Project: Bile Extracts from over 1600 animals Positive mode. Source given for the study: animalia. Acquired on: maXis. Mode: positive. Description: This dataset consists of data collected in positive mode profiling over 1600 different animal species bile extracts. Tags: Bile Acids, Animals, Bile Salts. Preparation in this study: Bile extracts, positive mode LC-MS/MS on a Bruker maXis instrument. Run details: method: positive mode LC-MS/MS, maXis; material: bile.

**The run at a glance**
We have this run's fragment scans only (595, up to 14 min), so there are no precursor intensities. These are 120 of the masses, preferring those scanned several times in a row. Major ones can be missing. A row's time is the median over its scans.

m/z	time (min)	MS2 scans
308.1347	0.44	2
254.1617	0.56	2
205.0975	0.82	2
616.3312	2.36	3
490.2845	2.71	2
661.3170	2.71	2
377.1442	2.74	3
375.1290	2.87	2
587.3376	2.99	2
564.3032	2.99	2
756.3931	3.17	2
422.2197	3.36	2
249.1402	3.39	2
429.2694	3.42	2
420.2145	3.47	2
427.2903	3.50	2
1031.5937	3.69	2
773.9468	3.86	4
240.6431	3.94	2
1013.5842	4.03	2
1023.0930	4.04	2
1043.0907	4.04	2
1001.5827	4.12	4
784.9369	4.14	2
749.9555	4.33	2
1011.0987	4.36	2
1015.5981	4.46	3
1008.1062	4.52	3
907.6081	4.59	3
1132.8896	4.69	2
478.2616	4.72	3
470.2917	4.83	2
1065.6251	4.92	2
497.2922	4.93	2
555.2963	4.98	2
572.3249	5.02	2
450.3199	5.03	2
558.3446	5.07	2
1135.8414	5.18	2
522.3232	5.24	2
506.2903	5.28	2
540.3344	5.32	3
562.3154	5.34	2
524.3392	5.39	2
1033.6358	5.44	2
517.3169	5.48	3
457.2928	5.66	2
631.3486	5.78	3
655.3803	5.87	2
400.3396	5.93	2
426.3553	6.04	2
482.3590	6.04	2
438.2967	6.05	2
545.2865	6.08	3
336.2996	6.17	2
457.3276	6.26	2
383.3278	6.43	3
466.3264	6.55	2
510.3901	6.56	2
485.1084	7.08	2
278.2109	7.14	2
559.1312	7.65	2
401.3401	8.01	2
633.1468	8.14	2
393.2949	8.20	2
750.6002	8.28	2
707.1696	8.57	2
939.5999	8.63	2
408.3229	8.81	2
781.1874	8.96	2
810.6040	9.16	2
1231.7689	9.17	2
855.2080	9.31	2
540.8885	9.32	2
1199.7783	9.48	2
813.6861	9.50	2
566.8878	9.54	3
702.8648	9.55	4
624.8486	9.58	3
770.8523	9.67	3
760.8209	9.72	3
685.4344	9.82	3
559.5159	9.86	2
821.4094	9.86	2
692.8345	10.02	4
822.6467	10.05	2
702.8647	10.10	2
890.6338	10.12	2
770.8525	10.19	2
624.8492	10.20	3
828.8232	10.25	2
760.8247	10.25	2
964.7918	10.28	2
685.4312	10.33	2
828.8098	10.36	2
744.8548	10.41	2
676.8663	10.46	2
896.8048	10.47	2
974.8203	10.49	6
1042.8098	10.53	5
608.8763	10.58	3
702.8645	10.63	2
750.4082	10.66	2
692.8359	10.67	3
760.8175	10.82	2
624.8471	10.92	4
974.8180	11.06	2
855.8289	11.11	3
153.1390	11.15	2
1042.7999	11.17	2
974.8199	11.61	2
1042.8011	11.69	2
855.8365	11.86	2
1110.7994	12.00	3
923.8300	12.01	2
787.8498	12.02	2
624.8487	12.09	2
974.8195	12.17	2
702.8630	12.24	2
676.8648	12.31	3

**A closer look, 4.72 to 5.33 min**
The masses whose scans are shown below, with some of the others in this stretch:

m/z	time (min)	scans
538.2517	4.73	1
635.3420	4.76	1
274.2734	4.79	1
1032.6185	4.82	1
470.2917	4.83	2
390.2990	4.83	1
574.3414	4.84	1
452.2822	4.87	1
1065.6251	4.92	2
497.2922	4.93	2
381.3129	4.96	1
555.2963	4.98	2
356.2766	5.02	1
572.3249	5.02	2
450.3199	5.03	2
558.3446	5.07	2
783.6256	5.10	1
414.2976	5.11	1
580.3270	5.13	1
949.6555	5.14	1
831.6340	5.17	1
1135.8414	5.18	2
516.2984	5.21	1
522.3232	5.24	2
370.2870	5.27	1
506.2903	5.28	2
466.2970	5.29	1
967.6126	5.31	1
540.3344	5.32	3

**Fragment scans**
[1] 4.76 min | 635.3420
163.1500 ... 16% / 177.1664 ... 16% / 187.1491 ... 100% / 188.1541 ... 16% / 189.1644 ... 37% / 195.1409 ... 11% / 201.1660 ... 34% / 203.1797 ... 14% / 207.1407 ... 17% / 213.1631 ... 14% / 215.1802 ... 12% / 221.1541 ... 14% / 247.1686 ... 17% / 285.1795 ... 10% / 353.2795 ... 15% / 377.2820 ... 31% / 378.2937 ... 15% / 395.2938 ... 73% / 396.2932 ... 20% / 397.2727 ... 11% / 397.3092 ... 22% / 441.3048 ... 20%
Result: Ion formula probably C34H51O11+. Confidence 0.80.
Peak assignments: 397.3092: C27H41O2+; 397.2727: C26H37O3+; 395.2938: C27H39O2+; 378.2937: C27H38O+•; 377.2820: C27H37O+; 247.1686: C16H23O2+; 221.1541: C14H21O2+; 215.1802: C16H23+; 213.1631: C16H21+; 203.1797: C15H23+; 189.1644: C14H21+; 187.1491: C14H19+

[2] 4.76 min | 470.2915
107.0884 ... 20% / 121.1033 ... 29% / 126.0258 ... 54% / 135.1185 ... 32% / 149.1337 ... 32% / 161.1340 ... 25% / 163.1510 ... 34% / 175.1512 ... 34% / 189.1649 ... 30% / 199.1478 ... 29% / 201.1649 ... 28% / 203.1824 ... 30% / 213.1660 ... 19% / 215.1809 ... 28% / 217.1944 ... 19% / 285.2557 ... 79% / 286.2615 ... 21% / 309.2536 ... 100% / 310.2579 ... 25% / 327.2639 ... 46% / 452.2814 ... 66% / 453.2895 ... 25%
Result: Ion C25H44NO5S+, likely [M+H]+ of C25H43NO5S; structure open.

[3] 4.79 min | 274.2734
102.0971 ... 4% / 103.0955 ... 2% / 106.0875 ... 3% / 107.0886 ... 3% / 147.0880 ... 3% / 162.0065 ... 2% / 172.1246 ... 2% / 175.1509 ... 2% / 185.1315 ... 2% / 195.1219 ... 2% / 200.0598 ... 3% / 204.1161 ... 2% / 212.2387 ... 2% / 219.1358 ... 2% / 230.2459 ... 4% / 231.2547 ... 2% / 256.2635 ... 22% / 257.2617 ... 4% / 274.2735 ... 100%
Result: Ion C16H36NO2+, likely [M+H]+ of C16H35NO2; structure open.

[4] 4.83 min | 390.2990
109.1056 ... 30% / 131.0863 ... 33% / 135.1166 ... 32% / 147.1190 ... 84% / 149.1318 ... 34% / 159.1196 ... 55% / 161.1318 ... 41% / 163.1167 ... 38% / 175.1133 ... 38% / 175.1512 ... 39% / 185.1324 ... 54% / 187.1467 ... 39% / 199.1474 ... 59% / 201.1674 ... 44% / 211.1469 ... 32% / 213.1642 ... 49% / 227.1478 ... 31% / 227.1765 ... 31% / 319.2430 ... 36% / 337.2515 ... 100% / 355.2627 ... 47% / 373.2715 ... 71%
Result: Tentatively CC(CCC(N)=O)C1CCC2C3C(=O)CC4CC(O)CCC4(C)C3CCC12C (C24H39NO3, [M+H]+).

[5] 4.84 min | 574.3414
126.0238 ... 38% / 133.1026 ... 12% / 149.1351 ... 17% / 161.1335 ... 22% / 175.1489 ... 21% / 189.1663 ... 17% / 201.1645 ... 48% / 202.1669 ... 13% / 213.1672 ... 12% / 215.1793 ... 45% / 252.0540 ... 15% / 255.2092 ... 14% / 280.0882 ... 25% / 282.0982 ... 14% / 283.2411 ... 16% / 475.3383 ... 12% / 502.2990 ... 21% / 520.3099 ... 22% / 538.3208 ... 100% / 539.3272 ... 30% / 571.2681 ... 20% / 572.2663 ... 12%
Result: [M+H]+ of C29H51NO8S; probably CC(CCC(O)C(C)C(=O)NCCS(=O)(=O)O)C1CCC2C3C(O)CC4CC(O)CCC4(C)C3CC(O)C12C or a near isomer. Confidence 0.83. Class: Steroids and steroid derivatives. A better scan would help confirm this.
Peak assignments: 539.3272: C29H49NO6S+•; 538.3208: C29H48NO6S+ (2 H2O lost); 520.3099: C29H46NO5S+ (3 H2O lost); 502.2990: C29H44NO4S+; 283.2411: C21H31+; 282.0982: C13H16NO6+; 252.0540: C8H14NO6S+; 215.1793: C16H23+; 213.1672: C13H25S+; 201.1645: C15H21+; 189.1663: C11H25S+; 175.1489: C13H19+; 161.1335: C12H17+; 133.1026: C10H13+
Ranked candidates for C29H51NO8S [M+H]+: CC(CCC(O)C(C)C(=O)NCCS(=O)(=O)O)C1CCC2C3C(O)CC4CC(O)CCC4(C)C3CC(O)C12C (24%); other (76%)

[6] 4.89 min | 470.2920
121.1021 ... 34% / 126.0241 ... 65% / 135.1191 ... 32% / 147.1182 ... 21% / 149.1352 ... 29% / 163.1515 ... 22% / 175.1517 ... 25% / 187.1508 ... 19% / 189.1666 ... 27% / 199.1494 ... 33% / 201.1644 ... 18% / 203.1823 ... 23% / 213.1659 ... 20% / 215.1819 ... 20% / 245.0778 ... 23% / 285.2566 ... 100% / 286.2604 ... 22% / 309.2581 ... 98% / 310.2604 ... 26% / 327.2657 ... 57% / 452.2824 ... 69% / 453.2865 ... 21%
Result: Ion C25H44NO5S+, likely [M+H]+ of C25H43NO5S; structure open. Confidence 0.88.
Peak assignments: 452.2824: C25H42NO4S+ (H2O lost); 309.2581: C23H33+; 285.2566: C21H33+ (C4H11NO5S lost); 215.1819: C13H27S+; 203.1823: C12H27S+; 201.1644: C15H21+; 199.1494: C15H19+; 189.1666: C11H25S+; 187.1508: C11H23S+; 175.1517: C10H23S+; 147.1182: C11H15+; 121.1021: C9H13+
Ranked candidates for C25H43NO5S [M+H]+: CC(CC(=O)NCCS(=O)(=O)O)C1CCC2C3CCC4CC(O)CCC4(C)C3CCC12C (in silico) (17%); CC12CCC3C(C(O)CC4CCCCC43C)C1CCC2CCCC(=O)NCCS(=O)(=O)O (3%); other (80%)

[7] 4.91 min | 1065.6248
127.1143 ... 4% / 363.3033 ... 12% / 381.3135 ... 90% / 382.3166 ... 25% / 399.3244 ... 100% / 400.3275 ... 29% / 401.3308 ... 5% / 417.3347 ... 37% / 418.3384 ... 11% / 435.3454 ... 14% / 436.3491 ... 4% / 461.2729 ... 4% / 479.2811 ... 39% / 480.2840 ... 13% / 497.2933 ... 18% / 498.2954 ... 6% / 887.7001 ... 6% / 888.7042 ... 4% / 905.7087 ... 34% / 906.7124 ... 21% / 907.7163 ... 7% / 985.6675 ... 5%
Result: Ion formula probably C54H97O16S2+. Confidence 0.65.
Peak assignments: 985.6675: C54H97O13S+ (SO3 lost); 435.3454: C27H47O4+; 417.3347: C27H45O3+; 399.3244: C27H43O2+; 381.3135: C27H41O+; 363.3033: C27H39+

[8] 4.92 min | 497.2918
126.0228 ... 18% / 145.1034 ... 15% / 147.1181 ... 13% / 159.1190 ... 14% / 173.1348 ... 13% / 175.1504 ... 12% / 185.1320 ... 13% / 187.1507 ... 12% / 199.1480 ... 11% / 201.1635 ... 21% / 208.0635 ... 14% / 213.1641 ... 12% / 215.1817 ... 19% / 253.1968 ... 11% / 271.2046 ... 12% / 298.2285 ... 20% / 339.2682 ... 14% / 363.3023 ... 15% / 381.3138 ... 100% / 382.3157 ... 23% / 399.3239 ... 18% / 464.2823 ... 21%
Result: Composition C27H45O6S+; not identified further. A better scan would help confirm this.

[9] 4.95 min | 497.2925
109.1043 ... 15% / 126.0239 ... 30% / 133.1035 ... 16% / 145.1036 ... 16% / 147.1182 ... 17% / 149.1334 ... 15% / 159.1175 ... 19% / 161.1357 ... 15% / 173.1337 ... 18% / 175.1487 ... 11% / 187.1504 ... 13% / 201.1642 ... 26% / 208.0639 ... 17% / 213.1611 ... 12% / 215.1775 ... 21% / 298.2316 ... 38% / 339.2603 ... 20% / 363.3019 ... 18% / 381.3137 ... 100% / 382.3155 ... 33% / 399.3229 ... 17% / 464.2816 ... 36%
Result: Composition C27H45O6S+; not identified further. A better scan would help confirm this. Much of the strong signal is not assigned to this ion.

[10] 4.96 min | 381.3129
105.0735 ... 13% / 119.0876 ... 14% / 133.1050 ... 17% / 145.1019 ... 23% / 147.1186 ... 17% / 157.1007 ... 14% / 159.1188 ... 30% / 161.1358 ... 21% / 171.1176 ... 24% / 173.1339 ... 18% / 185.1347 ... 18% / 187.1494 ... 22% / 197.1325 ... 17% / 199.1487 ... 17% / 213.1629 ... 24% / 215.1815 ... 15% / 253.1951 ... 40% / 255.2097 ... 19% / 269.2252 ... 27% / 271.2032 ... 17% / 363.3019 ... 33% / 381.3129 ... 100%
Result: Ion formula probably C27H41O+. Confidence 0.54.
Peak assignments: 381.3129: C27H41O+ (precursor); 269.2252: C20H29+ (C7H12O lost); 255.2097: C19H27+ (C8H14O lost); 253.1951: C19H25+ (C8H16O lost); 213.1629: C16H21+ (C11H20O lost); 199.1487: C15H19+ (C12H22O lost); 197.1325: C15H17+ (C12H24O lost); 187.1494: C14H19+ (C13H22O lost); 173.1339: C13H17+; 171.1176: C13H15+; 157.1007: C12H13+; 145.1019: C11H13+
Ranked candidates for C27H40O [M+H]+: C=C(C)CC=CC(C)C1CCC2C3=CC=C4CC(O)CCC4(C)C3CCC21C (10%); CC(C=CC1CC1C)C1CCC2C3=CC=C4CC(O)CCC4(C)C3CCC21C (7%); CC#CCCCC(C)C1CCC2C3=CC=C4CC(O)CCC4(C)C3CCC21C (6%); CC(C)=CC=CC(C)C1CCC2C3=CC=C4CCCC(O)C4(C)C3CCC21C (6%); other (71%)

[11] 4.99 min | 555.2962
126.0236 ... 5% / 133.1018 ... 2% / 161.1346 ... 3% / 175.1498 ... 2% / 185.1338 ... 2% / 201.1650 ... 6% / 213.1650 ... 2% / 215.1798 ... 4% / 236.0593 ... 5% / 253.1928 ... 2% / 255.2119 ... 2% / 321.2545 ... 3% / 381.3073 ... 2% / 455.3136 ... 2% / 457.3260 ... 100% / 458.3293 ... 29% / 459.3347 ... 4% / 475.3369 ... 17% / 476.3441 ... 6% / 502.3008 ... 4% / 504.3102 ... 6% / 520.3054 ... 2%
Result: Ion C27H48NaO8S+, likely [M+Na]+ of C27H48O8S; structure open.

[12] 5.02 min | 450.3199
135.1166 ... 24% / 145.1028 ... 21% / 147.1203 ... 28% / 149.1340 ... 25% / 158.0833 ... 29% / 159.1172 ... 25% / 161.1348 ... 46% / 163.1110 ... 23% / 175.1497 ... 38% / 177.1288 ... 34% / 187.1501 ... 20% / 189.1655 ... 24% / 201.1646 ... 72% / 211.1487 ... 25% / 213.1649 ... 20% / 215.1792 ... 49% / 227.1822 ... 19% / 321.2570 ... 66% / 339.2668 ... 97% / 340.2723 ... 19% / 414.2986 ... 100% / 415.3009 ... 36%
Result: Likely Glycoursodeoxycholic acid, CC(CCC(=O)NCC(=O)O)C1CCC2C3C(O)CC4CC(O)CCC4(C)C3CCC12C (C26H43NO5, [M+H]+). Confidence 0.83. Class: Steroids and steroid derivatives.
Peak assignments: 414.2986: C26H40NO3+ (2 H2O lost); 339.2668: C24H35O+; 321.2570: C24H33+; 215.1792: C16H23+; 213.1649: C16H21+; 211.1487: C16H19+; 201.1646: C15H21+; 189.1655: C14H21+; 177.1288: C12H17O+; 175.1497: C13H19+; 163.1110: C11H15O+; 159.1172: C12H15+; 135.1166: C10H15+
Ranked candidates for C26H43NO5 [M+H]+: Glycoursodeoxycholic acid, CC(CCC(=O)NCC(=O)O)C1CCC2C3C(O)CC4CC(O)CCC4(C)C3CCC12C (83%); glycodeoxycholic acid, CC(CCC(=O)NCC(=O)O)C1CCC2C3CCC4CC(O)CCC4(C)C3CC(O)C12C (3%); other (14%)

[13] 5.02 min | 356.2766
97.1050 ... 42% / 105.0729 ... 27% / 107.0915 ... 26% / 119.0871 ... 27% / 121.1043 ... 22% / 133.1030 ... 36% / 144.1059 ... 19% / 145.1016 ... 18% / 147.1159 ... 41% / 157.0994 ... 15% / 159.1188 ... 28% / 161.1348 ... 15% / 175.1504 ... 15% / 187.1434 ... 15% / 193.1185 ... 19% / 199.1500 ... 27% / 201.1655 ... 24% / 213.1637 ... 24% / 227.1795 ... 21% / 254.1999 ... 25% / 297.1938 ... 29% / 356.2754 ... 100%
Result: Fragments with one fitting formula: 145.1016 C11H13+. No confident formula. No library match.

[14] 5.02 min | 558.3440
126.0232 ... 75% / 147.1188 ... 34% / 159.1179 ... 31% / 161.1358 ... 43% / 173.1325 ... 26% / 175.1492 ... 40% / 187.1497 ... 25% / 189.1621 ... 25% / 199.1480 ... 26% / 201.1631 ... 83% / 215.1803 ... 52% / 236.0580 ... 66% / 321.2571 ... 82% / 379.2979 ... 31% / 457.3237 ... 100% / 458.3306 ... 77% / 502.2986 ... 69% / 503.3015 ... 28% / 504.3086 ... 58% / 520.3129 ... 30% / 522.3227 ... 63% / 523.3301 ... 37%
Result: Ion C29H52NO7S+, likely [M+H]+ of C29H51NO7S; structure open. A better scan would help confirm this. Confidence 0.91.
Peak assignments: 523.3301: C29H49NO5S+•; 522.3227: C29H48NO5S+ (2 H2O lost); 379.2979: C27H39O+; 236.0580: C8H14NO5S+; 215.1803: C16H23+; 201.1631: C15H21+; 199.1480: C15H19+; 187.1497: C14H19+; 175.1492: C13H19+; 173.1325: C13H17+; 161.1358: C9H21S+; 159.1179: C12H15+; 126.0232: C2H8NO3S+
Ranked candidates for C29H51NO7S [M+H]+: CC(CCC(O)C(C)C(=O)NCCS(=O)(=O)O)C1CCC2C3C(O)CC4CC(O)CCC4(C)C3CCC12C (in silico) (15%); other (85%)

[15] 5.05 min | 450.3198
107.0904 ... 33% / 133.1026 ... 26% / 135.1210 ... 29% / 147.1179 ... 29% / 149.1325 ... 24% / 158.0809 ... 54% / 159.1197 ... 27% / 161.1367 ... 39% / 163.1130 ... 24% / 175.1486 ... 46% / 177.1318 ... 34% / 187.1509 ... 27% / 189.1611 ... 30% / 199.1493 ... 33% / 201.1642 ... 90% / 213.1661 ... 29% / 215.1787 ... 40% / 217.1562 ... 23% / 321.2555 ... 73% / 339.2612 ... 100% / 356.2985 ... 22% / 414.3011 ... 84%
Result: Composition C26H44NO5+; not identified further.

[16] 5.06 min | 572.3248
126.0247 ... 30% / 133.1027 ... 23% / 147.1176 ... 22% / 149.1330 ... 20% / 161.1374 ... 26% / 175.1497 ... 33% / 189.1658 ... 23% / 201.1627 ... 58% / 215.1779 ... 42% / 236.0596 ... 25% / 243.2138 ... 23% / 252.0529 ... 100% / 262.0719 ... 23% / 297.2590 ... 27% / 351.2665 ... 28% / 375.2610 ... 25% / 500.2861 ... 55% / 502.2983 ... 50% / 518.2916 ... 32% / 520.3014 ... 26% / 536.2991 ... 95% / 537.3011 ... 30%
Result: Composition C29H50NO8S+; not identified further. Confidence 0.97.
Peak assignments: 500.2861: C29H42NO4S+; 297.2590: C22H33+; 262.0719: C13H12NO5+; 252.0529: C8H14NO6S+; 243.2138: C15H31S+; 236.0596: C8H14NO5S+; 201.1627: C15H21+; 175.1497: C13H19+; 161.1374: C9H21S+; 149.1330: C11H17+; 147.1176: C11H15+; 133.1027: C10H13+

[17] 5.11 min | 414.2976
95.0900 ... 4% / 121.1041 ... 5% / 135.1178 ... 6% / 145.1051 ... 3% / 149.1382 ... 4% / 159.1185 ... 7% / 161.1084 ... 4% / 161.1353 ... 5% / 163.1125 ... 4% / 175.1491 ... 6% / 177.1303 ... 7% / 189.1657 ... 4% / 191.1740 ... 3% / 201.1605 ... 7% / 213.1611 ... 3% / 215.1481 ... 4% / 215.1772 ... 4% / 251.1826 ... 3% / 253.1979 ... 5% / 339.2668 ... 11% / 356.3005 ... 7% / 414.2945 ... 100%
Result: Elutes with scan 12, and the two masses fit one molecule, C26H43NO5, as [M+H]+ there and [M+H-2H2O]+ here. Going by this scan only: Losses from the precursor: C2H5NO2 to 339.2668. Fragments with one fitting formula: 135.1178 C10H15+. No confident formula. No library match.

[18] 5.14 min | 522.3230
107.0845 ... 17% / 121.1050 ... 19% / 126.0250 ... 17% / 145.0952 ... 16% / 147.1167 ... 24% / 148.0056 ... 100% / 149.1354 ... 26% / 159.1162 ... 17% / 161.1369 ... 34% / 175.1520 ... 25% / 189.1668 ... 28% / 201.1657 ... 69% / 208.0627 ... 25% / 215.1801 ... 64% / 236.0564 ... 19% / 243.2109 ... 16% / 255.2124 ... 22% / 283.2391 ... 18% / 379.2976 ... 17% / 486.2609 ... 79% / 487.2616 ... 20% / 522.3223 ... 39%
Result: Composition C29H48NO5S+; not identified further. A better scan would help confirm this. Confidence 0.91.
Peak assignments: 522.3223: C29H48NO5S+ (precursor); 379.2976: C27H39O+; 255.2124: C19H27+; 243.2109: C18H27+; 236.0564: C11H10NO5+; 215.1801: C16H23+; 201.1657: C15H21+; 189.1668: C11H25S+; 175.1520: C10H23S+; 161.1369: C9H21S+; 159.1162: C12H15+; 148.0056: C4H6NO3S+; 147.1167: C11H15+

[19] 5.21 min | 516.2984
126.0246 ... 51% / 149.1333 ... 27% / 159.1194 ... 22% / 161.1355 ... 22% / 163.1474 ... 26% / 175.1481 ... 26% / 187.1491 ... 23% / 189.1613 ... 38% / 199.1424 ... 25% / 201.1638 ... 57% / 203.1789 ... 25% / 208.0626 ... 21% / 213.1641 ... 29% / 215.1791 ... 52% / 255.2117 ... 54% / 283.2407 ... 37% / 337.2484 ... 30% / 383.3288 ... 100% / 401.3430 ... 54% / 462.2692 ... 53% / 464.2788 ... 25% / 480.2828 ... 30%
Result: Ion formula probably C26H46NO7S+. Confidence 0.86. Class: Steroids and steroid derivatives.
Peak assignments: 462.2692: C26H40NO4S+ (3 H2O lost); 283.2407: C21H31+; 255.2117: C19H27+; 215.1791: C16H23+; 213.1641: C16H21+; 203.1789: C15H23+; 201.1638: C15H21+; 187.1491: C14H19+; 175.1481: C13H19+; 163.1474: C12H19+; 161.1355: C9H21S+; 159.1194: C9H19S+; 149.1333: C11H17+

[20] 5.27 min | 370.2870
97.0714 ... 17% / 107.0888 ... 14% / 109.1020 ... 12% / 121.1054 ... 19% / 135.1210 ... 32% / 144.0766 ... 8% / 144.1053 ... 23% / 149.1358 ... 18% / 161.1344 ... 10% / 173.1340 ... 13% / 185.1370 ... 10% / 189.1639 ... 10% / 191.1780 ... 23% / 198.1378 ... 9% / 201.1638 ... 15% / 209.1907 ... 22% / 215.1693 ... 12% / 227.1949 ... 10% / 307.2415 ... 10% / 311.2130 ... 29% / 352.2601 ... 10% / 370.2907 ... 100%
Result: Losses from the precursor: C3H9N to 311.2130. Fragments with one fitting formula: 173.1340 C13H17+, 109.1020 C8H13+. No confident formula. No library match.

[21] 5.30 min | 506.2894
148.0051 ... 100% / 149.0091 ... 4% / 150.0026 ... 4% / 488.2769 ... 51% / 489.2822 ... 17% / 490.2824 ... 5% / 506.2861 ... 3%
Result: Ion C26H45NNaO5S+, likely [M+Na]+ of C26H45NO5S; structure open. A better scan would help confirm this. Confidence 0.72.
Peak assignments: 506.2861: C26H45NNaO5S+ (precursor); 148.0051: C2H7NNaO3S+

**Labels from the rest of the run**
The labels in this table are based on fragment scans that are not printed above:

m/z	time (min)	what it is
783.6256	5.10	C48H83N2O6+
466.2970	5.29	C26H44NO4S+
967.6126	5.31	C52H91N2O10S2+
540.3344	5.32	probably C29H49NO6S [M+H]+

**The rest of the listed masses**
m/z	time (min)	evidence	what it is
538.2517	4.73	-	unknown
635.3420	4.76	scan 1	tentatively C34H51O11+
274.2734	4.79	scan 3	probably C16H35NO2 [M+H]+
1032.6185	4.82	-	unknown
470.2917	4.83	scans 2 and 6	probably C25H43NO5S [M+H]+
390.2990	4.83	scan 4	tentatively CC(CCC(N)=O)C1CCC2C3C(=O)CC4CC(O)CCC4(C)C3CCC12C, C24H39NO3 [M+H]+
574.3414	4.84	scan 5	likely CC(CCC(O)C(C)C(=O)NCCS(=O)(=O)O)C1CCC2C3C(O)CC4CC(O)CCC4(C)C3CC(O)C12C or an isomer, C29H51NO8S [M+H]+
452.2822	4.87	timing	probably [M+H-H2O]+ of the molecule that gives 470.2917 (C25H43NO5S)
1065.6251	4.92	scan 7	tentatively C54H97O16S2+
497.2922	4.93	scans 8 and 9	probably C27H45O6S+
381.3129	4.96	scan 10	tentatively C27H41O+
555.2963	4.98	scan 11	probably C27H48O8S [M+Na]+
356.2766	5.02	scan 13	unknown
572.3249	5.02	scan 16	C29H50NO8S+
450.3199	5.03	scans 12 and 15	likely Glycoursodeoxycholic acid, C26H43NO5 [M+H]+
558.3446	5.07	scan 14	probably C29H51NO7S [M+H]+
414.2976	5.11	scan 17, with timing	probably [M+H-2H2O]+ of the molecule that gives 450.3199 (likely Glycoursodeoxycholic acid)
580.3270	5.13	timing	probably [M+Na]+ of the molecule that gives 558.3446 (C29H51NO7S)
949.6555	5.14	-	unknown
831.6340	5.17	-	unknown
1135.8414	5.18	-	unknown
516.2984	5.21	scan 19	tentatively C26H46NO7S+
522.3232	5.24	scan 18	probably C29H48NO5S+
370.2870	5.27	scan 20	unknown
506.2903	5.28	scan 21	probably C26H45NO5S [M+Na]+

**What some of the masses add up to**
- At 4.83 min, 2 masses probably come from one molecule, C25H43NO5S: 470.2917 [M+H]+ and 452.2822 [M+H-H2O]+.
- At 5.03 min, 2 masses probably come from one molecule, likely Glycoursodeoxycholic acid (C26H43NO5): 450.3199 [M+H]+ and 414.2976 [M+H-2H2O]+.
- At 5.07 min, 2 masses probably come from one molecule, C29H51NO7S: 558.3446 [M+H]+ and 580.3270 [M+Na]+.